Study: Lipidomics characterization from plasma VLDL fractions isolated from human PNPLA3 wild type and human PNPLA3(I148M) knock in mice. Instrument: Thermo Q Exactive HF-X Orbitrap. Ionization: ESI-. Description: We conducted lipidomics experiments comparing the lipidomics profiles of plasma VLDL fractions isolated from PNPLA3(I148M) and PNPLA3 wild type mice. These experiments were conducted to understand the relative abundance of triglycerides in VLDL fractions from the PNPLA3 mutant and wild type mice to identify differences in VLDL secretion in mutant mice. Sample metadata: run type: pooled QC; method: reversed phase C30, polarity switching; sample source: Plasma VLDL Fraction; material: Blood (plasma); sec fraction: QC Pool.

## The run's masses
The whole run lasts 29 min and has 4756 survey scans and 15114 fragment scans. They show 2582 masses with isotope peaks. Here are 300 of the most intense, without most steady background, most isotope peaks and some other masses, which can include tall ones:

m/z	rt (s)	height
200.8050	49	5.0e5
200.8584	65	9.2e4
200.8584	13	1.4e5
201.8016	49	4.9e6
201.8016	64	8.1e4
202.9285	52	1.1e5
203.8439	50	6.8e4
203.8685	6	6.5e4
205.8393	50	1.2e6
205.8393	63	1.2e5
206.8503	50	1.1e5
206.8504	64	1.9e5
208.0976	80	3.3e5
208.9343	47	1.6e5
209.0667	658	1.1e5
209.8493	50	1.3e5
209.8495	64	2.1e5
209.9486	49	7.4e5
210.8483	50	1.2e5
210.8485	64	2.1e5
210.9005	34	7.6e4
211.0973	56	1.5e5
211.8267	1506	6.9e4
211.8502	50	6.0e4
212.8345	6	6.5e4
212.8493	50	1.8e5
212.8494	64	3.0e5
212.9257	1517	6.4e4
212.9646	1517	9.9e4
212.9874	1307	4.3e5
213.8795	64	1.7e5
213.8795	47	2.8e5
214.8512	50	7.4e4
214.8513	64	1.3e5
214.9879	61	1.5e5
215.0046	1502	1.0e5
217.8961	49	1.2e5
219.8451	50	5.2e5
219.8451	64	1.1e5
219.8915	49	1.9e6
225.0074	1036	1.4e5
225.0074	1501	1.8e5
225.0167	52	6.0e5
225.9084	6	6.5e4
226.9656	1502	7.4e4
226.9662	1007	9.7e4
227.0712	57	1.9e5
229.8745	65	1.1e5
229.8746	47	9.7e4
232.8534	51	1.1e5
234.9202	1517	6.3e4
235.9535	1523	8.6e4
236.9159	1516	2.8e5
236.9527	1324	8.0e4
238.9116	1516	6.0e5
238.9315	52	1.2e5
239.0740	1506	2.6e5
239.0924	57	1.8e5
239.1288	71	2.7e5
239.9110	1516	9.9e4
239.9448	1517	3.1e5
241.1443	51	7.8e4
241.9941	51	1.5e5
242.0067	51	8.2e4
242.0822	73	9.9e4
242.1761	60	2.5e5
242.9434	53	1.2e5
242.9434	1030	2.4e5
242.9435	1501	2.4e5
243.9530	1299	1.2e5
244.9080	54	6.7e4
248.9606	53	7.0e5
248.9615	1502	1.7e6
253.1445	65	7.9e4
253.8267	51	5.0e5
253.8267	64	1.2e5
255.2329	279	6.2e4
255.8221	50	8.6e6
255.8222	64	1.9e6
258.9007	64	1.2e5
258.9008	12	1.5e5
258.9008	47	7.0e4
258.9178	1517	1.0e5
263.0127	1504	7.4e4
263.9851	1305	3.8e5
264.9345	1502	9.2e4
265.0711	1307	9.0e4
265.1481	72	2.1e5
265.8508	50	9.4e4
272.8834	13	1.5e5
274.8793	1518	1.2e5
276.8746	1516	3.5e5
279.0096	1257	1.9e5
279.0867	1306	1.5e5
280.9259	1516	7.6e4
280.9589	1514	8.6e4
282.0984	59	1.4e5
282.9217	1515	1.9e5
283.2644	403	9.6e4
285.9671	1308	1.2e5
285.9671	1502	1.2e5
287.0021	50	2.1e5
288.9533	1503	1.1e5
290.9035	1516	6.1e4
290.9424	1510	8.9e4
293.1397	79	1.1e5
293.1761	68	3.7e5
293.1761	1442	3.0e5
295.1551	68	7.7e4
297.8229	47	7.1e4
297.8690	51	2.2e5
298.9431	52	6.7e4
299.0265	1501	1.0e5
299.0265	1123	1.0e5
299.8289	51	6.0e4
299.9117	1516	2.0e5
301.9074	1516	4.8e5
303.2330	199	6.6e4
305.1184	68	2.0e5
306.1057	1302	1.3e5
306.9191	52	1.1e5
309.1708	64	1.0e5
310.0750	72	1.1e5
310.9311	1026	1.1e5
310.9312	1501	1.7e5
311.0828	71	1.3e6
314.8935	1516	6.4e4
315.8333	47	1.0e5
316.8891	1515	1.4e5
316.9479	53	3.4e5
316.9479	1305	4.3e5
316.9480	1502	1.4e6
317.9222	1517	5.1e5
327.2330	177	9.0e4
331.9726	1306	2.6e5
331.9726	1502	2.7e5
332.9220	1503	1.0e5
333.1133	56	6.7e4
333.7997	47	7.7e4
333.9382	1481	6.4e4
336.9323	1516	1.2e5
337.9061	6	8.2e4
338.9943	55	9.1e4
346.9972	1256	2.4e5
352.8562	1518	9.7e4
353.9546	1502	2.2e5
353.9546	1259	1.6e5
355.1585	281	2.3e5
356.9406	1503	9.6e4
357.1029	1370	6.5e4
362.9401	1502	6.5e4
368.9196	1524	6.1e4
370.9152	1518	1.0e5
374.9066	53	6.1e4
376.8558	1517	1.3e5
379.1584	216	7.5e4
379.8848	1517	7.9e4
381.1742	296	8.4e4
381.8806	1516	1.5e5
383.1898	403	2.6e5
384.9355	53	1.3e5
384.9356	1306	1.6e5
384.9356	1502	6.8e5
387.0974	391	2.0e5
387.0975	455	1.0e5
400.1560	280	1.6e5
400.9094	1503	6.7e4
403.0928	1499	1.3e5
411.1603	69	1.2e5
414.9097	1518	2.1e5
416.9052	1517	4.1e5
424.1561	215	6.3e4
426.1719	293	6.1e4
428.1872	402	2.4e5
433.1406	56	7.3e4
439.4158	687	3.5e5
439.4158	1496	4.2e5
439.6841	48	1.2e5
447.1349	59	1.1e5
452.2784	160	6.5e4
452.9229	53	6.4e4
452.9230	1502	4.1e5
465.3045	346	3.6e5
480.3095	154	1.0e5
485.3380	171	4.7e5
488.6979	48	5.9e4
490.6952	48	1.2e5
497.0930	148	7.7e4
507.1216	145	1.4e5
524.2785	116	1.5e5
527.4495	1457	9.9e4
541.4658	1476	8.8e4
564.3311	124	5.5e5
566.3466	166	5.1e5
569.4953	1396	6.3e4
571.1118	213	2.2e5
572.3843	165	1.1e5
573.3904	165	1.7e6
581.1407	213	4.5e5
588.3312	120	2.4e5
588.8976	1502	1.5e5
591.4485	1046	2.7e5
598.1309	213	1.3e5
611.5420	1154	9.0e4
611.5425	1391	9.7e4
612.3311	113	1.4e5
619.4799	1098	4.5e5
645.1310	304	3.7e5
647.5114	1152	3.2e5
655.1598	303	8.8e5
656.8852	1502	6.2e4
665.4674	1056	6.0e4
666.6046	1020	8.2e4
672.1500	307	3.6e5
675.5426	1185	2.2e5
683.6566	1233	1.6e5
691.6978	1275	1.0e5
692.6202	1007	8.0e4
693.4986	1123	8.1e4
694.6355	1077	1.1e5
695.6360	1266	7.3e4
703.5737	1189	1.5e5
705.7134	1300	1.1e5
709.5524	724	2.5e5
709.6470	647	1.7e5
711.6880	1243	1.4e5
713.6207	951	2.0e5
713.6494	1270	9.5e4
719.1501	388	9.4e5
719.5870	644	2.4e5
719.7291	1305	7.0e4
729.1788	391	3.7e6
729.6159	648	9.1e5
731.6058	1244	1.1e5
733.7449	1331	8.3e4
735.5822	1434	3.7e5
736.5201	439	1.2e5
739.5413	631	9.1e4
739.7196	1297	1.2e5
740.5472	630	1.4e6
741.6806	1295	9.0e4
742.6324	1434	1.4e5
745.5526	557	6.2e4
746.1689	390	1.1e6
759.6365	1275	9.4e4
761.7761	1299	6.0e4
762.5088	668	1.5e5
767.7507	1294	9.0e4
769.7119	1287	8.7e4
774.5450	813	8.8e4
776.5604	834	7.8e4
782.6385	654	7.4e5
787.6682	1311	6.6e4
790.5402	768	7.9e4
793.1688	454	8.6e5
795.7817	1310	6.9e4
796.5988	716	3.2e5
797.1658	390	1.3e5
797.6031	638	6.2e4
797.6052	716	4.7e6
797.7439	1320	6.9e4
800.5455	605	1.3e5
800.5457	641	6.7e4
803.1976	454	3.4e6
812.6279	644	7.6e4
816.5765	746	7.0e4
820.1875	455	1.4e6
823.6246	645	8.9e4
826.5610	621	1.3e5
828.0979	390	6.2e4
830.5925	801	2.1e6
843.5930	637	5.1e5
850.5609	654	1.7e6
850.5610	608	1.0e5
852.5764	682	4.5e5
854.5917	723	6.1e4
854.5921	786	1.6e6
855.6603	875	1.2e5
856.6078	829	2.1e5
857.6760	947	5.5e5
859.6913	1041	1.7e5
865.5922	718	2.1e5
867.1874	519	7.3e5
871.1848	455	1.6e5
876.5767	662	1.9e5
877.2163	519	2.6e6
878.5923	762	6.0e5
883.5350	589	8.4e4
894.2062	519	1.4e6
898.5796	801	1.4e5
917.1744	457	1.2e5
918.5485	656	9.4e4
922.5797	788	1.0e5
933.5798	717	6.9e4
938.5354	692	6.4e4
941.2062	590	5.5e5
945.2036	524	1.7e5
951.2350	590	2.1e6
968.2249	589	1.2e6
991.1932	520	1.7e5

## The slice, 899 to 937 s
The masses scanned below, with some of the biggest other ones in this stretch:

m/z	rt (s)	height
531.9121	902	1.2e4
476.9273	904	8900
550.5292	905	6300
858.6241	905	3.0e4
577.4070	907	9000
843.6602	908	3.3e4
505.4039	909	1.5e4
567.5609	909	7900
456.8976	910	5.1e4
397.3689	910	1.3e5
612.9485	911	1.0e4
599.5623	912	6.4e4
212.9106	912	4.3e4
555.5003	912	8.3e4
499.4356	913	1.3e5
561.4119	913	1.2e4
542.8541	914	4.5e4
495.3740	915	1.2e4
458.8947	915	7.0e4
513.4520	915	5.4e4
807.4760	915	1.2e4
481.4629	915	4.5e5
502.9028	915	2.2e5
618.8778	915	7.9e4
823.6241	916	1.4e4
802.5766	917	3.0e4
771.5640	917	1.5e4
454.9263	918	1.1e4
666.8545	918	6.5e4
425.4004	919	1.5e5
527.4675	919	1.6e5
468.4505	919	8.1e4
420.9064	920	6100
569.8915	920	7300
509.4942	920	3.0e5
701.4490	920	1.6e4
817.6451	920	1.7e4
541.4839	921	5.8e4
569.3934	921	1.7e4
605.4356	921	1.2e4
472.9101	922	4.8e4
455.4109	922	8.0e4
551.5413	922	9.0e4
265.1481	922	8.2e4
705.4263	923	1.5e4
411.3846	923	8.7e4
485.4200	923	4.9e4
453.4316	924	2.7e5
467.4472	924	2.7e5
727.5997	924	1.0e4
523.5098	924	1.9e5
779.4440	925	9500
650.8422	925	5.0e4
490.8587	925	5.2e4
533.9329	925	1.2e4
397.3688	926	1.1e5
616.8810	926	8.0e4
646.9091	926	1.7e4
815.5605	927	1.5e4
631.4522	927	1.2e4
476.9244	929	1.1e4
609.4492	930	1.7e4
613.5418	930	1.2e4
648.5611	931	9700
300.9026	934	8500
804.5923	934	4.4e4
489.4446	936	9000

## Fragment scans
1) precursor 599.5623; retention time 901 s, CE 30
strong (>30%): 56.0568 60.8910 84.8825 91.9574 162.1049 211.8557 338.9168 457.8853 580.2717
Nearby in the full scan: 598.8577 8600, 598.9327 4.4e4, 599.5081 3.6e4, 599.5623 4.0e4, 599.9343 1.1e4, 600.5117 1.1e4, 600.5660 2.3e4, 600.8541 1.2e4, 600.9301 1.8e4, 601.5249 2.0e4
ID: Reads as inorganic or metal-containing ion. Confidence 0.65. The spectrum may be mixed.

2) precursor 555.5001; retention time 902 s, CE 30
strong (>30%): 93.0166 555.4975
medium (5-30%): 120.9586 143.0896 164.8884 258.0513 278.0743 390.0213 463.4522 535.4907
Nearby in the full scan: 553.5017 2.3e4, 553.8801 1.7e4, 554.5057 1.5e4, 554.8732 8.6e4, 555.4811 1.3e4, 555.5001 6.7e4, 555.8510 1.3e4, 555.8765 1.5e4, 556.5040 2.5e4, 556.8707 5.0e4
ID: Tentative composition C34H67O5-. This ion alone may not settle the call.

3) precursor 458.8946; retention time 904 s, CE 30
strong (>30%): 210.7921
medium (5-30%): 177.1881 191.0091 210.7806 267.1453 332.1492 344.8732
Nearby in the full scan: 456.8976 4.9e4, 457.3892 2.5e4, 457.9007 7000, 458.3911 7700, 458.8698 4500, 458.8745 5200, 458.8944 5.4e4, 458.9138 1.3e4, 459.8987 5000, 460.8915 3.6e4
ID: Reads as inorganic or metal-containing ion. Confidence 0.65.

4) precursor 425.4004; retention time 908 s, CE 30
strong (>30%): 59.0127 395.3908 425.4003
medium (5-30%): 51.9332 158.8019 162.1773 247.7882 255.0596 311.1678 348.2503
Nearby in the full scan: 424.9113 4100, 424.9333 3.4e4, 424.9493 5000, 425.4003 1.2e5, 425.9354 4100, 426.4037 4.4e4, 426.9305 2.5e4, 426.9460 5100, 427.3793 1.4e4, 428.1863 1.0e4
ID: Ion formula C27H53O3-; adduct and structure open. This scan alone may not settle the call.

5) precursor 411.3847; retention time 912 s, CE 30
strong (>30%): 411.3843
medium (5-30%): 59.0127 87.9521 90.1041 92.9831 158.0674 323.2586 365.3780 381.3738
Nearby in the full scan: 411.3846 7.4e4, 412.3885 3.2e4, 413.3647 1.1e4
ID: Mass differences fit CH2O to 381.3738, CH2O2 to 365.3780.

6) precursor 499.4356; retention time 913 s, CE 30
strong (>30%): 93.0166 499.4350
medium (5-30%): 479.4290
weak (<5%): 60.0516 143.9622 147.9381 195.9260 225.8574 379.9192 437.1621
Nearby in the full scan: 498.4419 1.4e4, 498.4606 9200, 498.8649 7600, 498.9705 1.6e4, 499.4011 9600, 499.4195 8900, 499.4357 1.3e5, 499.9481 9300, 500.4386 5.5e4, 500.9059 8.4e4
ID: Tentative composition C30H59O5-. This ion alone may not settle the call.

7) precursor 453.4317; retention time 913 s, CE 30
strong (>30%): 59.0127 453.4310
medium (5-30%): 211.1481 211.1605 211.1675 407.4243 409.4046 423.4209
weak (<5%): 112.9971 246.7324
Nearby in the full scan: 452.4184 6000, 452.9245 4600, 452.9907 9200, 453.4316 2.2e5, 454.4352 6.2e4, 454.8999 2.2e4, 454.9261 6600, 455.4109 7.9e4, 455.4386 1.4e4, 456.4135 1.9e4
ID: Ion formula C29H57O3-; adduct and structure open.

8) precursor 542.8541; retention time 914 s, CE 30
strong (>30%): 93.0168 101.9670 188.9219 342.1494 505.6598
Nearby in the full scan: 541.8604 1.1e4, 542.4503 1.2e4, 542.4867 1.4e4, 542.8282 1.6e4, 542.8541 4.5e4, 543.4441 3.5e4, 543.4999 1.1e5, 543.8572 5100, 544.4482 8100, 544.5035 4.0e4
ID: Reads as inorganic or metal-containing ion. Confidence 0.65.

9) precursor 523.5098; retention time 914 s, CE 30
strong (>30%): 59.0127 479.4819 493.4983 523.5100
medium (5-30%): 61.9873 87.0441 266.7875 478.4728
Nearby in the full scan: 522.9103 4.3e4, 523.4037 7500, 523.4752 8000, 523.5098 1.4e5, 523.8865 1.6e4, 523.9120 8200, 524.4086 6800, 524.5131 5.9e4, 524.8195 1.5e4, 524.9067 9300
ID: Ion formula C34H67O3-; adduct and structure open. Confidence 0.97.
Peaks:
87.0441 C4H7O2-
479.4819 C32H63O2- loss of C2H4O
493.4983 C33H65O2- loss of CH2O
523.5100 C34H67O3- (precursor)

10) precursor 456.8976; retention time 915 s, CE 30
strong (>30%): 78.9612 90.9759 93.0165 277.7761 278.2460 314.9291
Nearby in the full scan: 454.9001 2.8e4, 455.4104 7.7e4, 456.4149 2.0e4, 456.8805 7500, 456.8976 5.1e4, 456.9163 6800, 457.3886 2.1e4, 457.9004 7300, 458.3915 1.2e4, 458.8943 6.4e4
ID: Reads as inorganic or metal-containing ion. Confidence 0.65. The spectrum may be mixed.

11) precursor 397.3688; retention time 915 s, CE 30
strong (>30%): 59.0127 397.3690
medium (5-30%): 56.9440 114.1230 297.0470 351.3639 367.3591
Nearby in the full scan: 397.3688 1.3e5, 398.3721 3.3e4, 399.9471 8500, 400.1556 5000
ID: Ion formula C25H49O3-; adduct and structure open.

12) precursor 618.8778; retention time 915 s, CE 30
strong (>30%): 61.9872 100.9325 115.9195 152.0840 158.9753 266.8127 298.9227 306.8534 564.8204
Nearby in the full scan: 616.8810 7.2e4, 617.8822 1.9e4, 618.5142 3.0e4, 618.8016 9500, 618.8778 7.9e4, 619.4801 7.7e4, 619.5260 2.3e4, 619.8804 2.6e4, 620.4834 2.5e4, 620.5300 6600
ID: Reads as inorganic or metal-containing ion. Confidence 0.65.

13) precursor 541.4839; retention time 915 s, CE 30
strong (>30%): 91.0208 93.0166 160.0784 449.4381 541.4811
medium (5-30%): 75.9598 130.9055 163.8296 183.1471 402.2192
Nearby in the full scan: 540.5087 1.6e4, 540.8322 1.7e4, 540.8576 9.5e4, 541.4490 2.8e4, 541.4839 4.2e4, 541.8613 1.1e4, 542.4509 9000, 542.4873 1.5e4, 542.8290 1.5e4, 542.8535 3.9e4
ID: Tentative composition C33H65O5-. This ion alone may not settle the call. Much of the strong signal is not assigned to this ion. The spectrum may be mixed.

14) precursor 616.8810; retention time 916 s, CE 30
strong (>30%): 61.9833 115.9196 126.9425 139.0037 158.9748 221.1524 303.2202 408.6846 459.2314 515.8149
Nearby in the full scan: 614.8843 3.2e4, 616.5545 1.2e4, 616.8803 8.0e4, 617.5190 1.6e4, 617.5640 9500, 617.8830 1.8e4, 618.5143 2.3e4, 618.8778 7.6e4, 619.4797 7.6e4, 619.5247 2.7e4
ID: Reads as inorganic or metal-containing ion. Confidence 0.65.

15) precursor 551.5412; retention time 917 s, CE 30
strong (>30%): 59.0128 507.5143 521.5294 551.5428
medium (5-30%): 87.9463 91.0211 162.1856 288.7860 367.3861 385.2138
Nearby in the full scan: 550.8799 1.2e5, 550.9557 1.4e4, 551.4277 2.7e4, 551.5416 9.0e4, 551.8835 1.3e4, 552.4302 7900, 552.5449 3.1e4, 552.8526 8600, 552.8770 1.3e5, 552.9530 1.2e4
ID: Ion formula C36H71O3-; adduct and structure open. Confidence 0.99. Class: Fatty Acyls.
Peaks:
59.0128 C2H3O2-
507.5143 C34H67O2- loss of C2H4O
521.5294 C35H69O2- loss of CH2O
551.5428 C36H71O3- (precursor)

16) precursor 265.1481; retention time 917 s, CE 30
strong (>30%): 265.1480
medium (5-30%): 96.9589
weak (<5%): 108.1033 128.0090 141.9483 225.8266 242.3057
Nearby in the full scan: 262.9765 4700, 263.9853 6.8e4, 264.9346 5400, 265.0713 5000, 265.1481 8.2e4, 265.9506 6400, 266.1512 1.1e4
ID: Tentative composition C12H25O4S-. This scan alone may not settle the call.

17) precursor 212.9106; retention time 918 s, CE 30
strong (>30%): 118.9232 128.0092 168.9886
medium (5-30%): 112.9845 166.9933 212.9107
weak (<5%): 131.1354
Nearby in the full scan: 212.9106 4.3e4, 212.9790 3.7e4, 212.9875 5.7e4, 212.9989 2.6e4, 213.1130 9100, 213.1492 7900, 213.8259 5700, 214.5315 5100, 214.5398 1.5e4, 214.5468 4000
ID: Reads as inorganic or metal-containing ion. Confidence 0.80. The spectrum may be mixed.

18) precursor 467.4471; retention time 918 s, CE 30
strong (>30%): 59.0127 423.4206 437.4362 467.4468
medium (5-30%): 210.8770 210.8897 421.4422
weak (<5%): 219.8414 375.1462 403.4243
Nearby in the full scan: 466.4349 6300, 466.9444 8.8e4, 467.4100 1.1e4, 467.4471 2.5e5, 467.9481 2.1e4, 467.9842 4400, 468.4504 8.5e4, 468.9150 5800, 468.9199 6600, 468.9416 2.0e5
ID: Ion formula C30H59O3-; adduct and structure open.

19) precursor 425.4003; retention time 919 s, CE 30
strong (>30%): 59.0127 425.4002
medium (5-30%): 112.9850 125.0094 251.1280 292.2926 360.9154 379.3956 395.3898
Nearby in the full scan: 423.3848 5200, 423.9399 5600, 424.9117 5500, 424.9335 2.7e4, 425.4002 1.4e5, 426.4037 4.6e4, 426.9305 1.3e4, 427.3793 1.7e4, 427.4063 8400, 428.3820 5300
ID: Ion formula C27H53O3-; adduct and structure open. Confidence 1.00. Class: Fatty Acyls.
Peaks:
59.0127 C2H3O2-
395.3898 C26H51O2- loss of CH2O
425.4002 C27H53O3- (precursor)

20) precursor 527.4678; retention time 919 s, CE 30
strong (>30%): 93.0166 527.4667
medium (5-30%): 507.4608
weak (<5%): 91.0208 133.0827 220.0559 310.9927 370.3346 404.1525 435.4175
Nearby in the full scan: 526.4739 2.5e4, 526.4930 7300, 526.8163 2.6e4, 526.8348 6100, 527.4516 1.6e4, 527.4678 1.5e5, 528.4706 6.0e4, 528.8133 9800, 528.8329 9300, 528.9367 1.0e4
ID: Tentative composition C32H63O5-. This ion alone may not settle the call.

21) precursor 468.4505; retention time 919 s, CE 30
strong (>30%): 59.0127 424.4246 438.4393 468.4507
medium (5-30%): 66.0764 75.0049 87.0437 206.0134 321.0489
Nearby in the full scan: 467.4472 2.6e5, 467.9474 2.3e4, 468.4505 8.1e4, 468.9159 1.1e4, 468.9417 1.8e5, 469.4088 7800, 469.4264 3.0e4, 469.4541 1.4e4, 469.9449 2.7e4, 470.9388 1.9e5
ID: Ion formula C30H59O3-; adduct and structure open. The selected precursor is its M+1 isotope peak. The spectrum may be mixed.

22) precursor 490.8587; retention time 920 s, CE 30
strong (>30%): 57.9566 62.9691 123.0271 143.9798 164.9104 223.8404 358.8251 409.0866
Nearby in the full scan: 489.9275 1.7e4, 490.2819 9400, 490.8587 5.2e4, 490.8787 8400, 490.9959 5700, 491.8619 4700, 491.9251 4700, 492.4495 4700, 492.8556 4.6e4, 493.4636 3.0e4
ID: Reads as inorganic or metal-containing ion. Confidence 0.65.

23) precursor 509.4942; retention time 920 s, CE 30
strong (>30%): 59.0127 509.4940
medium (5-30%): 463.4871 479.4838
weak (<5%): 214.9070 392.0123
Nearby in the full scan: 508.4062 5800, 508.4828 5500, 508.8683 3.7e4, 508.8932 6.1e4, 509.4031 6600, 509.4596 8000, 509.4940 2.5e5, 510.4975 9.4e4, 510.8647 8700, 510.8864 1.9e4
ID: Tentative composition C33H65O3-.

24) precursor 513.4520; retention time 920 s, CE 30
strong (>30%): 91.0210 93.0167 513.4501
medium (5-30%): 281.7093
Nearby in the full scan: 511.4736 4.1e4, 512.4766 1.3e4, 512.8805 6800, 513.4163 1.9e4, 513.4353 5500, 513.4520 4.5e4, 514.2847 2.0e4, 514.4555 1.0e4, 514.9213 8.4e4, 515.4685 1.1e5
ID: Tentative composition C31H61O5-. This ion alone may not settle the call.

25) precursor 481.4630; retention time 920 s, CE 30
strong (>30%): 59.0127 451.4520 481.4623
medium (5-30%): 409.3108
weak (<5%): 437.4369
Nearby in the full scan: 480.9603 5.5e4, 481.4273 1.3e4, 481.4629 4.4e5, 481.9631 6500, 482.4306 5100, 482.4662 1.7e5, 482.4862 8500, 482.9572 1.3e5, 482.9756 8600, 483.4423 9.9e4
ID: Ion formula C31H61O3-; adduct and structure open.

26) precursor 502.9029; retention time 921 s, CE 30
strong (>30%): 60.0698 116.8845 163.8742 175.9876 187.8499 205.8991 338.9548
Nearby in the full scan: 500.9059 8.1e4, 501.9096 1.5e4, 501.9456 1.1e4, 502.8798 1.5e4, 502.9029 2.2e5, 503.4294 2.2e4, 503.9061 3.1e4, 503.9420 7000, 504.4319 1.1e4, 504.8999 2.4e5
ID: Reads as inorganic or metal-containing ion. Confidence 0.65.

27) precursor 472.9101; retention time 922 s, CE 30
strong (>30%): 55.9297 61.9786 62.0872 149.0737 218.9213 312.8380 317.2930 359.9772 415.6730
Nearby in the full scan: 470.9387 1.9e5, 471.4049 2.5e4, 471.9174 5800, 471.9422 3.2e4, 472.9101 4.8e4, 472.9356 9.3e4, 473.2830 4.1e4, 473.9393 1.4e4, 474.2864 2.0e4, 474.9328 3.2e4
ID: Reads as inorganic or metal-containing ion. Confidence 0.65. The spectrum may be mixed.

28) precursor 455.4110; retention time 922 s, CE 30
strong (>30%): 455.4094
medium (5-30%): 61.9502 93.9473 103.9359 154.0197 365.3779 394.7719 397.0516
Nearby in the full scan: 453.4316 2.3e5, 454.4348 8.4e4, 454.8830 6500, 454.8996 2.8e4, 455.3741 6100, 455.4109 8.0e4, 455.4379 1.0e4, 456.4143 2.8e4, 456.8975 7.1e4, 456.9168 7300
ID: Tentative composition C28H55O4-.

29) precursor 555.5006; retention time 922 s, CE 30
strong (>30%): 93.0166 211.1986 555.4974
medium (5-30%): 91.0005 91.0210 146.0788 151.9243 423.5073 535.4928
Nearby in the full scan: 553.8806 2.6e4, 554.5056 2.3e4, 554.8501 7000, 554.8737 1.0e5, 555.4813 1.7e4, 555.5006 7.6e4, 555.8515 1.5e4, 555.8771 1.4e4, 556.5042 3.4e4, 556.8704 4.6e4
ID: Tentative composition C34H67O5-. This ion alone may not settle the call. Much of the strong signal is not assigned to this ion.

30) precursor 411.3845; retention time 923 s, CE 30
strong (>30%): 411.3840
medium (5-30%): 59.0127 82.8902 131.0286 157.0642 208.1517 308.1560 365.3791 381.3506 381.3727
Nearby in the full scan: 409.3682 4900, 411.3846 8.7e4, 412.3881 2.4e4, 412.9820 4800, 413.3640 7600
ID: Mass differences fit CH2O to 381.3727, CH2O2 to 365.3791.

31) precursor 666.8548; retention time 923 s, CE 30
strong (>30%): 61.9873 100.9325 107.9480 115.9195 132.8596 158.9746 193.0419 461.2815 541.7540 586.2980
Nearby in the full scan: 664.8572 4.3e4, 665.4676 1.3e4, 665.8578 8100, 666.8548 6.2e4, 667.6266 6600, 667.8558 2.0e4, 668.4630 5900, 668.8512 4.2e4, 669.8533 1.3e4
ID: Reads as inorganic or metal-containing ion. Confidence 0.65.

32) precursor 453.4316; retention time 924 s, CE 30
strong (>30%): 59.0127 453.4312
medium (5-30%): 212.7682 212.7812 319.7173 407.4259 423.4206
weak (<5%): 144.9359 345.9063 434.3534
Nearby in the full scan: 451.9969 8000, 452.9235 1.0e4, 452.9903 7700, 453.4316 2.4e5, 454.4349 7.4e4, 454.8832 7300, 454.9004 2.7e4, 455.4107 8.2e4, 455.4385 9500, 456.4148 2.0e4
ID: Ion formula C29H57O3-; adduct and structure open.

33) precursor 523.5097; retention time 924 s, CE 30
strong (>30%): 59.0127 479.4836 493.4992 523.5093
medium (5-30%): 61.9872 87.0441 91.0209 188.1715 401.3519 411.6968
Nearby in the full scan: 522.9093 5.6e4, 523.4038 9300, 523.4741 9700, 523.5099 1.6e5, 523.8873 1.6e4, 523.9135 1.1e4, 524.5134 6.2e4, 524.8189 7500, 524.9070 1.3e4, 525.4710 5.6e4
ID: Ion formula C34H67O3-; adduct and structure open.

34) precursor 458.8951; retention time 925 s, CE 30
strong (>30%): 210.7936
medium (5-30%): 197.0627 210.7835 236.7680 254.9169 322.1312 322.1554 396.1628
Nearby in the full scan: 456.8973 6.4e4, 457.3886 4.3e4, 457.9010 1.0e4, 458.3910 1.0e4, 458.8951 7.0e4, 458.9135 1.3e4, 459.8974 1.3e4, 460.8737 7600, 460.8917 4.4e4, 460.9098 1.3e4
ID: Reads as inorganic or metal-containing ion. Confidence 0.65.

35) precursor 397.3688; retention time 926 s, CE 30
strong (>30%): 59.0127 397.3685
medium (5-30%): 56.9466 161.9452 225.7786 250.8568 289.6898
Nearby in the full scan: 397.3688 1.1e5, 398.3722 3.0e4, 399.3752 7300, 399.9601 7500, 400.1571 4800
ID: Ion formula C25H49O3-; adduct and structure open. This scan alone may not settle the call.

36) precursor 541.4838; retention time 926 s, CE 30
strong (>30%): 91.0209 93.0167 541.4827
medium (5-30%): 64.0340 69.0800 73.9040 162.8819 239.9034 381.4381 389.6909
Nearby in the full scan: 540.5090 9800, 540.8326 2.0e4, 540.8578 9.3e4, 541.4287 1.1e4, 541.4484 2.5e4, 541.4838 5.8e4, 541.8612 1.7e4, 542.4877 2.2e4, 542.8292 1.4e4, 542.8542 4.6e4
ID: Tentative composition C33H65O5-. This ion alone may not settle the call. Much of the strong signal is not assigned to this ion.

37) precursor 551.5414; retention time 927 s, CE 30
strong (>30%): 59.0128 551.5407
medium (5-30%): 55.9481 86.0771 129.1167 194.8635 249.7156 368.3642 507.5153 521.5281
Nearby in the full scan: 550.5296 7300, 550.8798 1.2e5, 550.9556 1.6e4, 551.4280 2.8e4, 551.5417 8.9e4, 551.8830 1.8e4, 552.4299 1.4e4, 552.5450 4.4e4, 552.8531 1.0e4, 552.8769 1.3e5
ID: Ion formula C36H71O3-; adduct and structure open.

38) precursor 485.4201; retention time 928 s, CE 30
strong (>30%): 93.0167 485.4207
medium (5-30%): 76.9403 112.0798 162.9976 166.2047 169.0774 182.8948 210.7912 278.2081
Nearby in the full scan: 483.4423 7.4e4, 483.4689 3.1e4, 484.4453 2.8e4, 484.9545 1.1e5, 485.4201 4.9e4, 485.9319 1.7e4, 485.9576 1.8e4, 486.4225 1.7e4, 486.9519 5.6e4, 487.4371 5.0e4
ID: Tentative composition C29H57O5-. This ion alone may not settle the call. The spectrum may be mixed.

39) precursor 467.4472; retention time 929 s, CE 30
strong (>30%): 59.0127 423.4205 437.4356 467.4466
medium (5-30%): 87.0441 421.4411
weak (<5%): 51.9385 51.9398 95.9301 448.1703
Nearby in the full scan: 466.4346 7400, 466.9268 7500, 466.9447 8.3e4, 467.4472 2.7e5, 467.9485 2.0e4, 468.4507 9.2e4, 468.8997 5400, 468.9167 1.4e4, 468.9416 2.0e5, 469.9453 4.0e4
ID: Ion formula C30H59O3-; adduct and structure open. Confidence 0.99. Class: Fatty Acyls.
Peaks:
87.0441 C4H7O2-
421.4411 C29H57O- loss of CH2O2
423.4205 C28H55O2- loss of C2H4O
437.4356 C29H57O2- loss of CH2O
467.4466 C30H59O3- (precursor)

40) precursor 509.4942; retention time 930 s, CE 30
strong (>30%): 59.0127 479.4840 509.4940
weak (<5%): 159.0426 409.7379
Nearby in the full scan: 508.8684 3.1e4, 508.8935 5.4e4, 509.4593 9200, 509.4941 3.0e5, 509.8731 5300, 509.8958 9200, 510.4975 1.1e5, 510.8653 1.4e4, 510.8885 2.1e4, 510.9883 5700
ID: Tentative composition C33H65O3-. This scan alone may not settle the call.

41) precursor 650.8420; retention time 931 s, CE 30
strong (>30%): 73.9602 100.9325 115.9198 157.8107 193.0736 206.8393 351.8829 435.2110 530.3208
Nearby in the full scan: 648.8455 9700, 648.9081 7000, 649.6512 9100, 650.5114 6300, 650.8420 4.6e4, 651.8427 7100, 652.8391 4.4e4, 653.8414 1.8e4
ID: Reads as inorganic or metal-containing ion. Confidence 0.65.

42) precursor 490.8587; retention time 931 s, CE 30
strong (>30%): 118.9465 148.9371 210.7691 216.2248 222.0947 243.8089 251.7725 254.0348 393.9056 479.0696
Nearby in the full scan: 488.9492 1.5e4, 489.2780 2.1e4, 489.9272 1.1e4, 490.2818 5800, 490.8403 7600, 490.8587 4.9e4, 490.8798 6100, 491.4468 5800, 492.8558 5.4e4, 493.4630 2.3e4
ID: Reads as inorganic or metal-containing ion. Confidence 0.65.

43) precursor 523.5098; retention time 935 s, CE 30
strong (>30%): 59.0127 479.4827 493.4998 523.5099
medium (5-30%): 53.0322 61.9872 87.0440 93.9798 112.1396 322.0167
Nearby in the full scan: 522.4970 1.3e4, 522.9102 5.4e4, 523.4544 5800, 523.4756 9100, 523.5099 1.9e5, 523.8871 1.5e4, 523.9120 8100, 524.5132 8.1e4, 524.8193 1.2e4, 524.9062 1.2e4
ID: Ion formula C34H67O3-; adduct and structure open.

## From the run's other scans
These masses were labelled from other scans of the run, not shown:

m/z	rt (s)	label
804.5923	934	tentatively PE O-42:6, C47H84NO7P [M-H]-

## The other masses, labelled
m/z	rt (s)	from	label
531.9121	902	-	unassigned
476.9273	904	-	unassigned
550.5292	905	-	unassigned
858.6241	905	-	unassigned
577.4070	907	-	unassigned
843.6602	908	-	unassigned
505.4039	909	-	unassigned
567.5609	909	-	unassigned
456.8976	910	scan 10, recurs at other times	probably an inorganic or metal-containing ion (perhaps background, or a peak's tail)
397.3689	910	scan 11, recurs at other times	probably C25H49O3- (perhaps background, or a peak's tail)
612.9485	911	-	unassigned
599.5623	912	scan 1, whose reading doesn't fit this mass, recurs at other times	unassigned (perhaps background, or a peak's tail)
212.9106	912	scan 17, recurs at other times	probably an inorganic or metal-containing ion (perhaps background, or a peak's tail)
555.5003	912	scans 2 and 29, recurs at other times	tentatively C34H67O5- (perhaps background, or a peak's tail)
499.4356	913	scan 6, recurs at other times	tentatively C30H59O5- (perhaps background, or a peak's tail)
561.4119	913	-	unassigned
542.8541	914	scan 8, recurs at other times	probably an inorganic or metal-containing ion (perhaps background, or a peak's tail)
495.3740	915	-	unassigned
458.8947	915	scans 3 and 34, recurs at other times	probably an inorganic or metal-containing ion (perhaps background, or a peak's tail)
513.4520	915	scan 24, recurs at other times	tentatively C31H61O5- (perhaps background, or a peak's tail)
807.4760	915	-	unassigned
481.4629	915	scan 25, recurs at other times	probably C31H61O3- (perhaps background, or a peak's tail)
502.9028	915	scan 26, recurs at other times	probably an inorganic or metal-containing ion (perhaps background, or a peak's tail)
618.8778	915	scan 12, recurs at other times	probably an inorganic or metal-containing ion (perhaps background, or a peak's tail)
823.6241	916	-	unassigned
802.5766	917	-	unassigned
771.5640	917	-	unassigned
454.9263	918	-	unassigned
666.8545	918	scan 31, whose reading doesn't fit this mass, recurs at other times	unassigned (perhaps background, or a peak's tail)
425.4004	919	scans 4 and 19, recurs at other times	probably C27H53O3- (perhaps background, or a peak's tail)
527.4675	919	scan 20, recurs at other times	tentatively C32H63O5- (perhaps background, or a peak's tail)
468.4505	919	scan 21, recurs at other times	perhaps an isotope peak of C30H59O3- (perhaps background, or a peak's tail)
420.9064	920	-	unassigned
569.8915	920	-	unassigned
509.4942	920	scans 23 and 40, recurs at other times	tentatively C33H65O3- (perhaps background, or a peak's tail)
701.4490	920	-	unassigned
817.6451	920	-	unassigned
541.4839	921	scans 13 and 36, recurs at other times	tentatively C33H65O5- (the spectrum may be mixed) (perhaps background, or a peak's tail)
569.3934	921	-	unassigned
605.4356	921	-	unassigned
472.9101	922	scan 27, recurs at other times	probably an inorganic or metal-containing ion (perhaps background, or a peak's tail)
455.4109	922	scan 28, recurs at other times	tentatively C28H55O4- (perhaps background, or a peak's tail)
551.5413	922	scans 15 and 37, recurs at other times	C36H71O3- (perhaps background, or a peak's tail)
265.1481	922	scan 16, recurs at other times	tentatively C12H25O4S- (perhaps background, or a peak's tail)
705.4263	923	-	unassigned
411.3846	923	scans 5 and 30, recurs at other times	unassigned (perhaps background, or a peak's tail)
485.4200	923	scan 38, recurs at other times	tentatively C29H57O5- (the spectrum may be mixed) (perhaps background, or a peak's tail)
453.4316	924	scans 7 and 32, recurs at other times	probably C29H57O3- (perhaps background, or a peak's tail)
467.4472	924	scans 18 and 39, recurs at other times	probably C30H59O3- (perhaps background, or a peak's tail)
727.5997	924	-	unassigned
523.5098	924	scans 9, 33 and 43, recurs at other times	C34H67O3- (perhaps background, or a peak's tail)
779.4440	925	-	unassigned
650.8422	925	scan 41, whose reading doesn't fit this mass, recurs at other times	unassigned (perhaps background, or a peak's tail)
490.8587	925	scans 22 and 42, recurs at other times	probably an inorganic or metal-containing ion (perhaps background, or a peak's tail)
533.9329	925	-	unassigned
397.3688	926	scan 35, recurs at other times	probably C25H49O3- (perhaps background, or a peak's tail)
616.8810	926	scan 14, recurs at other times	probably an inorganic or metal-containing ion (perhaps background, or a peak's tail)
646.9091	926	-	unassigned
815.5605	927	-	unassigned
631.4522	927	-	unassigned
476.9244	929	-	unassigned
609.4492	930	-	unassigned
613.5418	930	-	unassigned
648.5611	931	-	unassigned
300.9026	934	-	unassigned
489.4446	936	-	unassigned